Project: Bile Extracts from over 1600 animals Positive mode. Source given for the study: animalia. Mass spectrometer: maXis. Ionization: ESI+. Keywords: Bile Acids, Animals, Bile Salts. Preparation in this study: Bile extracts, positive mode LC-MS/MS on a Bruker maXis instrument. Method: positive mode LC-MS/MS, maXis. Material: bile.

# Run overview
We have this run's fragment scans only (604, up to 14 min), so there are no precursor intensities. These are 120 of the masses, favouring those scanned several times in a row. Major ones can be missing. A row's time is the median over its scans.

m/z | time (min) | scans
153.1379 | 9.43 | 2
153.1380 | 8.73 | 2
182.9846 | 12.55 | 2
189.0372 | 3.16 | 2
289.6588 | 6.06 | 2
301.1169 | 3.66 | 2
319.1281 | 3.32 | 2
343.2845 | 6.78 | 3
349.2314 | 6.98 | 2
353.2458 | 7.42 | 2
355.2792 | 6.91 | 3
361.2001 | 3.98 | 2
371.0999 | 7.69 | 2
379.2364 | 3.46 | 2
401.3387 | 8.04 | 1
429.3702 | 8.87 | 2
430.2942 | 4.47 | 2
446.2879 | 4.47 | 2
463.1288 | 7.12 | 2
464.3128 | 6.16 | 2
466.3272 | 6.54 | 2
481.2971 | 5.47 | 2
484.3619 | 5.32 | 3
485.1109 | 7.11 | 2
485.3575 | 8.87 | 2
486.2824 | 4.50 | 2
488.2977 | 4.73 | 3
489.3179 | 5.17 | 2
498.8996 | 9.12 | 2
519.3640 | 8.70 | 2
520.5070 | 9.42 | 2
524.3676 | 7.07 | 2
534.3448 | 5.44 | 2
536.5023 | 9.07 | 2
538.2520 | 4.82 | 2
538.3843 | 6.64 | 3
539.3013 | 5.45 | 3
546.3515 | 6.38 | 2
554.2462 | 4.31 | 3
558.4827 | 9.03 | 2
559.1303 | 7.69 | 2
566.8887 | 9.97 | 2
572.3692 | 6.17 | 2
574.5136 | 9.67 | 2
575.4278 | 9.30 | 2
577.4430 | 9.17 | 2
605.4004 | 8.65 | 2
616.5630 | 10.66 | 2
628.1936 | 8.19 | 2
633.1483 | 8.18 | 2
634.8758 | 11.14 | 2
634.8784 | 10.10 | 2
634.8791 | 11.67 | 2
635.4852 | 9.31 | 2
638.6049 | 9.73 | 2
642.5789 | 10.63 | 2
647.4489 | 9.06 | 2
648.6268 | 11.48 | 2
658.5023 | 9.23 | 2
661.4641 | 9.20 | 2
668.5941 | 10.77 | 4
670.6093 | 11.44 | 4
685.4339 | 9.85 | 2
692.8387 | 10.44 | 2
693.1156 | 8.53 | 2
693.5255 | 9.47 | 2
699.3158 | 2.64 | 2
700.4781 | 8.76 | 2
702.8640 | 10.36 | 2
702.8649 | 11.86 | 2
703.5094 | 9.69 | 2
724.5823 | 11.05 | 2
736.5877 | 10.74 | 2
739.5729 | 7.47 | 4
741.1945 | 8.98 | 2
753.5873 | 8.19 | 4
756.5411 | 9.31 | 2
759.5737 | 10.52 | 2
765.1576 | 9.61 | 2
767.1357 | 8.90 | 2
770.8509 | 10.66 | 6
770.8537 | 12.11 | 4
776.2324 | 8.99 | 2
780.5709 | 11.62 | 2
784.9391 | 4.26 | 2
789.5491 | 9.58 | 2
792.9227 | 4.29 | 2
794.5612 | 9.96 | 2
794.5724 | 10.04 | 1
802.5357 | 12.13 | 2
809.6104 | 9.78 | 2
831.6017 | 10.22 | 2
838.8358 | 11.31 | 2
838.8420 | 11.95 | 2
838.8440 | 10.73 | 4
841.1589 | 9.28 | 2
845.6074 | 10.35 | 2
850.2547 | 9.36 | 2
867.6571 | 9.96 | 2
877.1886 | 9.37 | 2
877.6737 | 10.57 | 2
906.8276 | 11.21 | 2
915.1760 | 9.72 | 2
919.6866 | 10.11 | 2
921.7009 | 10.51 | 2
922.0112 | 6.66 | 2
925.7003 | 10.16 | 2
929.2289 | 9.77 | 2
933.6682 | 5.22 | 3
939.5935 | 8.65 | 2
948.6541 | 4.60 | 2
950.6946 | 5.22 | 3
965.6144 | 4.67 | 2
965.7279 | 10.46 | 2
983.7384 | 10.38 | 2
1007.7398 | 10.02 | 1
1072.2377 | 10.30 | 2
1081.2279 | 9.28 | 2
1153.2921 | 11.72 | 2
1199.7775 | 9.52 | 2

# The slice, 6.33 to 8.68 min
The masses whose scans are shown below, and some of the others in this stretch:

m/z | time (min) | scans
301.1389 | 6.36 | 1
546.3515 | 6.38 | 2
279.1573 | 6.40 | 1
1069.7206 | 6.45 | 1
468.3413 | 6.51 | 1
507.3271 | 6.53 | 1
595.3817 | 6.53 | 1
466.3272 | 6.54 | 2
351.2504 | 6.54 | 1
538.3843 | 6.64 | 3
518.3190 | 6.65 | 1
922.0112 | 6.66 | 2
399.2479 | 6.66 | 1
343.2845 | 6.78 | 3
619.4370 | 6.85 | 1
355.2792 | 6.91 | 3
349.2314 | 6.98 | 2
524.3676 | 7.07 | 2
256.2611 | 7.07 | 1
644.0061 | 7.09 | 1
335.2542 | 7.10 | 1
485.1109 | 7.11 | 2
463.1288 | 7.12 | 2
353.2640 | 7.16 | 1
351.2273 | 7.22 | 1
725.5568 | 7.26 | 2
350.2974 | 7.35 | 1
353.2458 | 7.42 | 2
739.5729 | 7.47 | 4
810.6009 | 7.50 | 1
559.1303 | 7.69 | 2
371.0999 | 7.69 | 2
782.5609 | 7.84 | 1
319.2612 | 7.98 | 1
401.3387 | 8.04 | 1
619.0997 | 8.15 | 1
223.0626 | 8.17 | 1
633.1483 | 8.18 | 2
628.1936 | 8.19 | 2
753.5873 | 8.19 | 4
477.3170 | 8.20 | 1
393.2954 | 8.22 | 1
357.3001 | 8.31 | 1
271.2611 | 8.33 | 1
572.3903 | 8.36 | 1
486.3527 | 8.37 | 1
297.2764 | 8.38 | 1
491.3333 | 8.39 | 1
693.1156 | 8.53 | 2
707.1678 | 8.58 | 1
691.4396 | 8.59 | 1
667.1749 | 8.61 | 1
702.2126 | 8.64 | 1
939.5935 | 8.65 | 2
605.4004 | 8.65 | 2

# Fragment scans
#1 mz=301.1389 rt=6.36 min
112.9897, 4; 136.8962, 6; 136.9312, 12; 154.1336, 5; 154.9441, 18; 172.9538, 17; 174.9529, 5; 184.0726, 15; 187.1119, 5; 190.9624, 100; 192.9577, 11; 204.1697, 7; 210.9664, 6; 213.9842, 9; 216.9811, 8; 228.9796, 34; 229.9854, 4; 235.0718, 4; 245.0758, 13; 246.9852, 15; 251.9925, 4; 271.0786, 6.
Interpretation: Tentative composition C16H22NaO4+. Another ion of the same compound would help confirm this. Much of the strong signal is not assigned to this ion.

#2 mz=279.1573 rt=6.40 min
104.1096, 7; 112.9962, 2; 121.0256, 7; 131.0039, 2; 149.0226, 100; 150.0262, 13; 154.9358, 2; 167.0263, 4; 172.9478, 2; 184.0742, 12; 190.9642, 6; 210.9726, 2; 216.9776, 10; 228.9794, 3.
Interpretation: C16H23O4+; most likely C16H22O4 as [M+H]+. No structure assigned. (p = 0.90).
Structure candidates for C16H22O4 [M+H]+, most likely first:
- Dibutyl phthalate, CCCCOC(=O)c1ccccc1C(=O)OCCCC, p=0.38
- Diisobutyl phthalate, CC(C)COC(=O)c1ccccc1C(=O)OCC(C)C, p=0.07
- not listed, p=0.55
Peak formulas, by exact mass:
- 149.0226 C8H5O3+

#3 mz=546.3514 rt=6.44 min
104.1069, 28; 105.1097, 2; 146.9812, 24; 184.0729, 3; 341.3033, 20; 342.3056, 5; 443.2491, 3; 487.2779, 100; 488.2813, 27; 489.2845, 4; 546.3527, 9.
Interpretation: [M+Na]+ of LPC 18:0, C26H54NO7P; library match, given at the level the spectrum supports.
Peak formulas, by exact mass:
- 104.1069 C5H14NO+
- 146.9812 C2H5NaO4P+
- 341.3033 C21H41O3+
- 443.2491 C21H41NaO6P+
- 487.2779 C23H45NaO7P+ (C3H9N lost)
- 546.3527 C26H54NNaO7P+ (precursor)

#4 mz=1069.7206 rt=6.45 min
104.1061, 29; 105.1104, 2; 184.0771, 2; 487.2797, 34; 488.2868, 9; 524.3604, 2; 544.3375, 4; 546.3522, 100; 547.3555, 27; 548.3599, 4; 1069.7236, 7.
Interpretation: Comes out with scan 3, and the two masses fit one molecule, C26H54NO7P, as [M+Na]+ there and [2M+Na]+ here. That would make the ion C52H108N2NaO14P2+.

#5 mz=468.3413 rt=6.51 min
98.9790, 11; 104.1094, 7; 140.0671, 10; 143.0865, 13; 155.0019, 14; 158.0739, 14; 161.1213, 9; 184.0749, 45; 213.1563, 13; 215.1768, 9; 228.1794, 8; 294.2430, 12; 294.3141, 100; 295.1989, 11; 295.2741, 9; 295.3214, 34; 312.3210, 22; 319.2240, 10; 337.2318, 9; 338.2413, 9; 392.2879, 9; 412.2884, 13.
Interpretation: Ion formula C23H51NO6P+; adduct and structure open. This scan alone may not settle the call.

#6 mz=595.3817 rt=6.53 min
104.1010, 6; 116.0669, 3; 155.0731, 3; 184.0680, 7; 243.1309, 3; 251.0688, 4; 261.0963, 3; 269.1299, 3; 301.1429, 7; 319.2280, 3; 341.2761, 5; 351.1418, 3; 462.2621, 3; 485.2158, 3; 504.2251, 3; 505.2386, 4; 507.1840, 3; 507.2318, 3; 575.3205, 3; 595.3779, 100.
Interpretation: Tentative composition C31H56NaO9+. Another ion of the same compound would help confirm this.

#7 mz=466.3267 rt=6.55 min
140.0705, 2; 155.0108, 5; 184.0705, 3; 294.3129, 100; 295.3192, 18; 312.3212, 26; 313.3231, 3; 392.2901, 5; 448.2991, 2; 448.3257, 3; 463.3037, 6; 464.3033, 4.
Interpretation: Ion formula C23H49NO6P+; adduct and structure open. This scan alone may not settle the call. (p = 0.95).
Peak formulas, by exact mass:
- 155.0108 C3H8O5P+
- 294.3129 C20H40N+
- 392.2901 C20H43NO4P+ (C3H6O2 lost)

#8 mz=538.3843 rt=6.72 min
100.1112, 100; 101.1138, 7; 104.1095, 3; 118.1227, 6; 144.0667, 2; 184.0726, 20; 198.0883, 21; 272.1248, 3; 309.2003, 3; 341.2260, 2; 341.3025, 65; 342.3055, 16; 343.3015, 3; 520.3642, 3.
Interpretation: C27H57NO7P+; most likely C27H56NO7P as [M+H]+. No structure assigned. (p = 0.94).
Peak formulas, by exact mass:
- 100.1112 C6H14N+
- 118.1227 C6H16NO+
- 184.0726 C5H15NO4P+
- 198.0883 C6H17NO4P+
- 341.3025 C21H41O3+

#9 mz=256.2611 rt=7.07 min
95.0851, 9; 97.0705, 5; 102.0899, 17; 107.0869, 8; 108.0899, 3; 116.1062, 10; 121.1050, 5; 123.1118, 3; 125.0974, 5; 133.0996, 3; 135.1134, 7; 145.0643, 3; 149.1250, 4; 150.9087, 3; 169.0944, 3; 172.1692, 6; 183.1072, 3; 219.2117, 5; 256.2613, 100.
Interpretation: Tentative composition C16H34NO+. This scan alone may not settle the call.

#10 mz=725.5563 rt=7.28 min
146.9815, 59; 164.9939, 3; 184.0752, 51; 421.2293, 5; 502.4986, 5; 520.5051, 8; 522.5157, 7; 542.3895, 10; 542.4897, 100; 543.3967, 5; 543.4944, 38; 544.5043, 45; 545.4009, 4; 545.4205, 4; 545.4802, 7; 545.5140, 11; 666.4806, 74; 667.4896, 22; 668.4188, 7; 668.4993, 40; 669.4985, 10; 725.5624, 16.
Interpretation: Tentative composition C41H78N2O6P+. This scan alone may not settle the call. (p = 0.69).
Peak formulas, by exact mass:
- 184.0752 C12H10NO+
- 502.4986 C34H64NO+
- 520.5051 C34H66NO2+
- 542.4897 C36H64NO2+
- 544.5043 C36H66NO2+
- 666.4806 C38H69NO6P+ (C3H9N lost)
- 667.4896 C38H70NO6P+•
- 668.4993 C38H71NO6P+ (C3H7N lost)
- 669.4985 C37H70N2O6P+ (C4H8 lost)
- 725.5624 C41H78N2O6P+ (precursor)

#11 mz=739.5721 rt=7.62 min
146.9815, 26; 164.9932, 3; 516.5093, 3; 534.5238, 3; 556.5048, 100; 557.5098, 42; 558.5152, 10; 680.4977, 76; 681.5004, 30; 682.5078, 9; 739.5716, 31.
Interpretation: C40H81N2NaO6P+; most likely C40H81N2O6P as [M+Na]+. No structure assigned. (p = 0.93).
Peak formulas, by exact mass:
- 146.9815 C2H5NaO4P+
- 680.4977 C37H72NNaO6P+ (C3H9N lost)
- 682.5078 C37H74NNaO6P+ (C3H7N lost)
- 739.5716 C40H81N2NaO6P+ (precursor)

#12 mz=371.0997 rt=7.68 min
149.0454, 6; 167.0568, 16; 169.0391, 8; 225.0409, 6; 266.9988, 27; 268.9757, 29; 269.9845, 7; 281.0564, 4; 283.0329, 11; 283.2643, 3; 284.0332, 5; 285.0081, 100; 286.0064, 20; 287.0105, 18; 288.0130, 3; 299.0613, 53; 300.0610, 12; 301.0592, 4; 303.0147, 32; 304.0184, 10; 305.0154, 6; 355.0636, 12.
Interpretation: Likely siloxane background ion. (p = 0.95)

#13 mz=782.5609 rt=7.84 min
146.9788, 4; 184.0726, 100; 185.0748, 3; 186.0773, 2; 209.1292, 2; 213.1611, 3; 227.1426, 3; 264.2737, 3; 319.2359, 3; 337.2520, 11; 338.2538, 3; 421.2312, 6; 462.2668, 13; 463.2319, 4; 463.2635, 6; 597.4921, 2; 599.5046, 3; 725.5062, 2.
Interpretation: Tentative composition C42H82NNaO8P+. (p = 0.71).
Peak formulas, by exact mass:
- 337.2520 C24H33O+

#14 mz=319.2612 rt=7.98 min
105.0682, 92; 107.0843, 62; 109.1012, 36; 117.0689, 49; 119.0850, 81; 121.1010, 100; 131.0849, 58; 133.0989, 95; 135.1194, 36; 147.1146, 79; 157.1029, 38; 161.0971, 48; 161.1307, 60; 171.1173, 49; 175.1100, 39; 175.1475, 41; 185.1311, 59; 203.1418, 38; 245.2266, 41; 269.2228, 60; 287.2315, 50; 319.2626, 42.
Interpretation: Tentatively the lipid FA 20:4 methyl ester (C21H34O2, [M+H]+). (p = 0.59).
Peak formulas, by exact mass:
- 105.0682 C8H9+
- 107.0843 C8H11+
- 109.1012 C8H13+
- 117.0689 C9H9+
- 119.0850 C9H11+
- 121.1010 C9H13+
- 131.0849 C10H11+
- 161.1307 C12H17+
- 171.1173 C13H15+
- 175.1100 C12H15O+
- 175.1475 C13H19+
- 203.1418 C14H19O+
- 245.2266 C18H29+ (C3H6O2 lost)
- 319.2626 C21H35O2+ (precursor)

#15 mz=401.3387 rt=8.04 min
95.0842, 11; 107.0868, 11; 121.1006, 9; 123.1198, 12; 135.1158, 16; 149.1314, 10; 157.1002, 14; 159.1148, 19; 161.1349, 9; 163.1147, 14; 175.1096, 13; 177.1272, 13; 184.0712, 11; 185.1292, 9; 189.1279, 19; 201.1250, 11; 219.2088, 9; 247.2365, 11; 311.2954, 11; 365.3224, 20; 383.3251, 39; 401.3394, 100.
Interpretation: Ion formula C27H45O2+; adduct and structure open. This scan alone may not settle the call.

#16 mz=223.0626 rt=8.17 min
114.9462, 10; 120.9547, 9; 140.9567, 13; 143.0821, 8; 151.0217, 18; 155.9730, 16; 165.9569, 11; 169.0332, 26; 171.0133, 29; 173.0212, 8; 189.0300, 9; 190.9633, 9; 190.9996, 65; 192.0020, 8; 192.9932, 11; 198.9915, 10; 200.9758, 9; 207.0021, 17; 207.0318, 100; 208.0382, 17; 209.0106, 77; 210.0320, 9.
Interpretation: Likely siloxane background ion. This scan alone may not settle the call. (p = 0.93)

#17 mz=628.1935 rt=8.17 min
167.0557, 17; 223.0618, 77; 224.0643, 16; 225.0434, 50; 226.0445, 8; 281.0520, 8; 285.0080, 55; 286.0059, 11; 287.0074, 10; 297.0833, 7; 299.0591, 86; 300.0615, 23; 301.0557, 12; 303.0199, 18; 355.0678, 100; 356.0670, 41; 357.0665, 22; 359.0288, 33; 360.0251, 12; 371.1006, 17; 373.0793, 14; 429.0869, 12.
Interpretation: Likely siloxane background ion. (p = 0.95)

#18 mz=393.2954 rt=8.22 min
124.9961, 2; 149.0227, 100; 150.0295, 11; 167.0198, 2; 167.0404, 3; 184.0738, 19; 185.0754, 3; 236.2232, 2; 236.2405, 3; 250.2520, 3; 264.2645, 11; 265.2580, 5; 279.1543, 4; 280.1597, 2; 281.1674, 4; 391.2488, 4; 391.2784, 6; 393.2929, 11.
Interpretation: Tentative composition C22H42NaO4+. This scan alone may not settle the call.

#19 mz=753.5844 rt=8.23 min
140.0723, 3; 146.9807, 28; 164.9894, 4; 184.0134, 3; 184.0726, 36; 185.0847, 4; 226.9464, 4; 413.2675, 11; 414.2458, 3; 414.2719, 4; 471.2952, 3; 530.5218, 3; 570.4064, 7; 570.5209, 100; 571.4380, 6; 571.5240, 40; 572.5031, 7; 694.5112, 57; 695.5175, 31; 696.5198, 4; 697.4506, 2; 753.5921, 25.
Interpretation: Likely the lipid SM 36:1;O2 (C41H83N2O6P, [M+Na]+). This scan alone may not settle the call. (p = 0.75).
Peak formulas, by exact mass:
- 694.5112 C38H74NNaO6P+ (C3H9N lost)
- 753.5921 C41H83N2NaO6P+ (precursor)

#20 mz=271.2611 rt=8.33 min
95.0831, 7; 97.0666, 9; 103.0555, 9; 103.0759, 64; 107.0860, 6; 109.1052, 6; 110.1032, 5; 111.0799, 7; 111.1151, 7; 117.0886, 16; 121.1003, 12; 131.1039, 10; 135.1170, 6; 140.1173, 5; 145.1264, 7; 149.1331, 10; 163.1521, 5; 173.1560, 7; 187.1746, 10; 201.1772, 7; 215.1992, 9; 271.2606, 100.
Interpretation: [M+H]+ of C17H34O2; probably Methyl hexadecanoate, CCCCCCCCCCCCCCCC(=O)OC or a near isomer. (p = 0.89).
Structure candidates for C17H34O2 [M+H]+, most likely first:
- Methyl hexadecanoate, CCCCCCCCCCCCCCCC(=O)OC, p=0.38
- not listed, p=0.62
Peak formulas, by exact mass:
- 103.0759 C5H11O2+
- 107.0860 C8H11+
- 111.0799 C7H11O+
- 121.1003 C9H13+
- 135.1170 C10H15+
- 149.1331 C11H17+
- 215.1992 C13H27O2+ (C4H8 lost)
- 271.2606 C17H35O2+ (precursor)

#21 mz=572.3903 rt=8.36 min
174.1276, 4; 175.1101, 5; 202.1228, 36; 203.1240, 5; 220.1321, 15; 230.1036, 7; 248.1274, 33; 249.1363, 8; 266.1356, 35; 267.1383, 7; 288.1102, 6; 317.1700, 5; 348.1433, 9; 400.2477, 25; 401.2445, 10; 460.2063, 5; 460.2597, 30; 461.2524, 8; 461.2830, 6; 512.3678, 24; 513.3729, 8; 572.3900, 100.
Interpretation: Mass differences fit C2H4O2 to 512.3678. Low-mass fragments fit 174.1276 C12H16N+. No formula scored well. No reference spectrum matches.

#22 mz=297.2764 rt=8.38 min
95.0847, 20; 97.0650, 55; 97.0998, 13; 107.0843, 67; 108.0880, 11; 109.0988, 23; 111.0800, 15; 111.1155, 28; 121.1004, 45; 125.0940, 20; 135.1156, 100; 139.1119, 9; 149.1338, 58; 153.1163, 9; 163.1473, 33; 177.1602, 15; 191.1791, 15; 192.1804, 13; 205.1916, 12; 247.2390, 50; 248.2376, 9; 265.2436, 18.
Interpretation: Tentatively the lipid FA 18:1 methyl ester (C19H36O2, [M+H]+). (p = 0.54).
Peak formulas, by exact mass:
- 95.0847 C7H11+
- 97.0650 C6H9O+
- 97.0998 C7H13+
- 107.0843 C8H11+
- 111.0800 C7H11O+
- 111.1155 C8H15+
- 121.1004 C9H13+
- 135.1156 C10H15+
- 139.1119 C9H15O+
- 163.1473 C12H19+
- 247.2390 C18H31+

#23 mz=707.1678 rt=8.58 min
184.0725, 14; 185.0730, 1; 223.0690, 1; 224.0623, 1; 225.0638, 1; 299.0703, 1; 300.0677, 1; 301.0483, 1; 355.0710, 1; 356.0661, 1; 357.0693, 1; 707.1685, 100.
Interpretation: Likely siloxane background ion. This scan alone may not settle the call. (p = 0.93)

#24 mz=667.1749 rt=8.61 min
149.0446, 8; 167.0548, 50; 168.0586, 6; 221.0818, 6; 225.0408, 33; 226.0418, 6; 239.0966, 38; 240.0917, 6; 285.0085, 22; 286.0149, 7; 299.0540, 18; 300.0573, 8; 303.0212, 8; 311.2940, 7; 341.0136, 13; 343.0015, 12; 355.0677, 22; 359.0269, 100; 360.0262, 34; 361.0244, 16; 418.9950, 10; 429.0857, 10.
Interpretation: Likely siloxane background ion. (p = 0.95)

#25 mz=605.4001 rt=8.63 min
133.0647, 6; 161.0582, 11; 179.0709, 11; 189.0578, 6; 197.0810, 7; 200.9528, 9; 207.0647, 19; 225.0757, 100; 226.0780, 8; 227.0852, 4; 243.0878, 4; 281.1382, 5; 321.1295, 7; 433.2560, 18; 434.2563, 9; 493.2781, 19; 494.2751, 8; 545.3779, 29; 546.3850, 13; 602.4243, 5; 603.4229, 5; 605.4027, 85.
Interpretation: Tentative composition C33H58NaO8+. (p = 0.67).
Peak formulas, by exact mass:
- 133.0647 C9H9O+
- 161.0582 C10H9O2+
- 179.0709 C10H11O3+
- 197.0810 C10H13O4+
- 207.0647 C11H11O4+
- 225.0757 C11H13O5+
- 281.1382 C15H21O5+
- 433.2560 C23H38NaO6+
- 493.2781 C25H42NaO8+
- 545.3779 C31H54NaO6+ (C2H4O2 lost)
- 605.4027 C33H58NaO8+ (precursor)

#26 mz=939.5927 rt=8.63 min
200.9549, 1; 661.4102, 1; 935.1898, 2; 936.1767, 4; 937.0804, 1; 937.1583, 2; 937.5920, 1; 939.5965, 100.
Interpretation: Tentative composition C51H88O13P+. This scan alone may not settle the call.

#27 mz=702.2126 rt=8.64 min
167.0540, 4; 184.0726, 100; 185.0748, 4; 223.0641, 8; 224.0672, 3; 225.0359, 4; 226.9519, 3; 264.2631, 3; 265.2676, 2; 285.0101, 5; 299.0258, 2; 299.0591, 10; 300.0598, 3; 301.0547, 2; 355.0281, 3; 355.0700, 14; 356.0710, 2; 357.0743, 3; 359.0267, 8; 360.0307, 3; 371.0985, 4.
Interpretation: Likely siloxane background ion. (p = 0.95)

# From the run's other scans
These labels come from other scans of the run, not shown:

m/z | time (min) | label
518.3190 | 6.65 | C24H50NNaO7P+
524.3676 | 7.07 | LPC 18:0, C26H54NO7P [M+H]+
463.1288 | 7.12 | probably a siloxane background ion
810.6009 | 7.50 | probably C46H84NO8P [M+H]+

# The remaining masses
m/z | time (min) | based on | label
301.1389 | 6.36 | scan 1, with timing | probably [M+Na]+ of the molecule that gives 279.1573 (C16H22O4)
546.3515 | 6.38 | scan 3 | putatively LPC 18:0, C26H54NO7P [M+Na]+
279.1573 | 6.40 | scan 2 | probably C16H22O4 [M+H]+
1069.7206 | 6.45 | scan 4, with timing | probably [2M+Na]+ of the molecule that gives 546.3515 (putatively LPC 18:0)
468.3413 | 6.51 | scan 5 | probably C23H51NO6P+
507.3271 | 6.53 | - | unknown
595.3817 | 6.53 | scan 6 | tentatively C31H56NaO9+
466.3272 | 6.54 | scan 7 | probably C23H49NO6P+
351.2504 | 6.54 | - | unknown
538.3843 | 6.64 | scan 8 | probably C27H56NO7P [M+H]+
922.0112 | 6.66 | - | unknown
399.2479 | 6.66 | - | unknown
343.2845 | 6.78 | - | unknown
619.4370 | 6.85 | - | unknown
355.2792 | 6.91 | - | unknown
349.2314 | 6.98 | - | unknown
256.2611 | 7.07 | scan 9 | tentatively C16H34NO+
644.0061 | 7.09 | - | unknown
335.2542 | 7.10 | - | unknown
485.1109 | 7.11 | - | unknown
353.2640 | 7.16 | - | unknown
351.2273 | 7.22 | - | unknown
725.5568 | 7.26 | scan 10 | tentatively C41H78N2O6P+
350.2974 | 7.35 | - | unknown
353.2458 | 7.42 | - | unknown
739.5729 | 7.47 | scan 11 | probably C40H81N2O6P [M+Na]+
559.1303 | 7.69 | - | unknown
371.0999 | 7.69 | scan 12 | probably a siloxane background ion
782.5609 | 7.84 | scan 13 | tentatively C42H82NNaO8P+
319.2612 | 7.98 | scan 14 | tentatively FA 20:4 methyl ester, C21H34O2 [M+H]+
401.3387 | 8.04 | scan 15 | probably C27H45O2+
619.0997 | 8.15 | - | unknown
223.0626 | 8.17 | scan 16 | probably a siloxane background ion
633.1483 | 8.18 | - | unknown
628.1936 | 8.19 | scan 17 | probably a siloxane background ion
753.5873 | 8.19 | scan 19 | likely SM 36:1;O2, C41H83N2O6P [M+Na]+
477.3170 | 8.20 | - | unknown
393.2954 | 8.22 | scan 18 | tentatively C22H42NaO4+
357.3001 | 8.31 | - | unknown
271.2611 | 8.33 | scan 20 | likely Methyl hexadecanoate or an isomer, C17H34O2 [M+H]+
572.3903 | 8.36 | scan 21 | unknown
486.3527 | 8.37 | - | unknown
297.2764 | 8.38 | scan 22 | tentatively FA 18:1 methyl ester, C19H36O2 [M+H]+
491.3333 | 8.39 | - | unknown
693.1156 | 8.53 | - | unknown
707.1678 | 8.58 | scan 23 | probably a siloxane background ion
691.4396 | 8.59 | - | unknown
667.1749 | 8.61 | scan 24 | probably a siloxane background ion
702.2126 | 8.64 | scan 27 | probably a siloxane background ion
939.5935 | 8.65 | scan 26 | tentatively C51H88O13P+
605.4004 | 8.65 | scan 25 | tentatively C33H58NaO8+

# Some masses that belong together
- At 6.38 min, 2 masses probably come from one molecule, putatively LPC 18:0 (C26H54NO7P): 546.3515 [M+Na]+ and 1069.7206 [2M+Na]+.
- At 6.40 min, 2 masses probably come from one molecule, C16H22O4: 279.1573 [M+H]+ and 301.1389 [M+Na]+.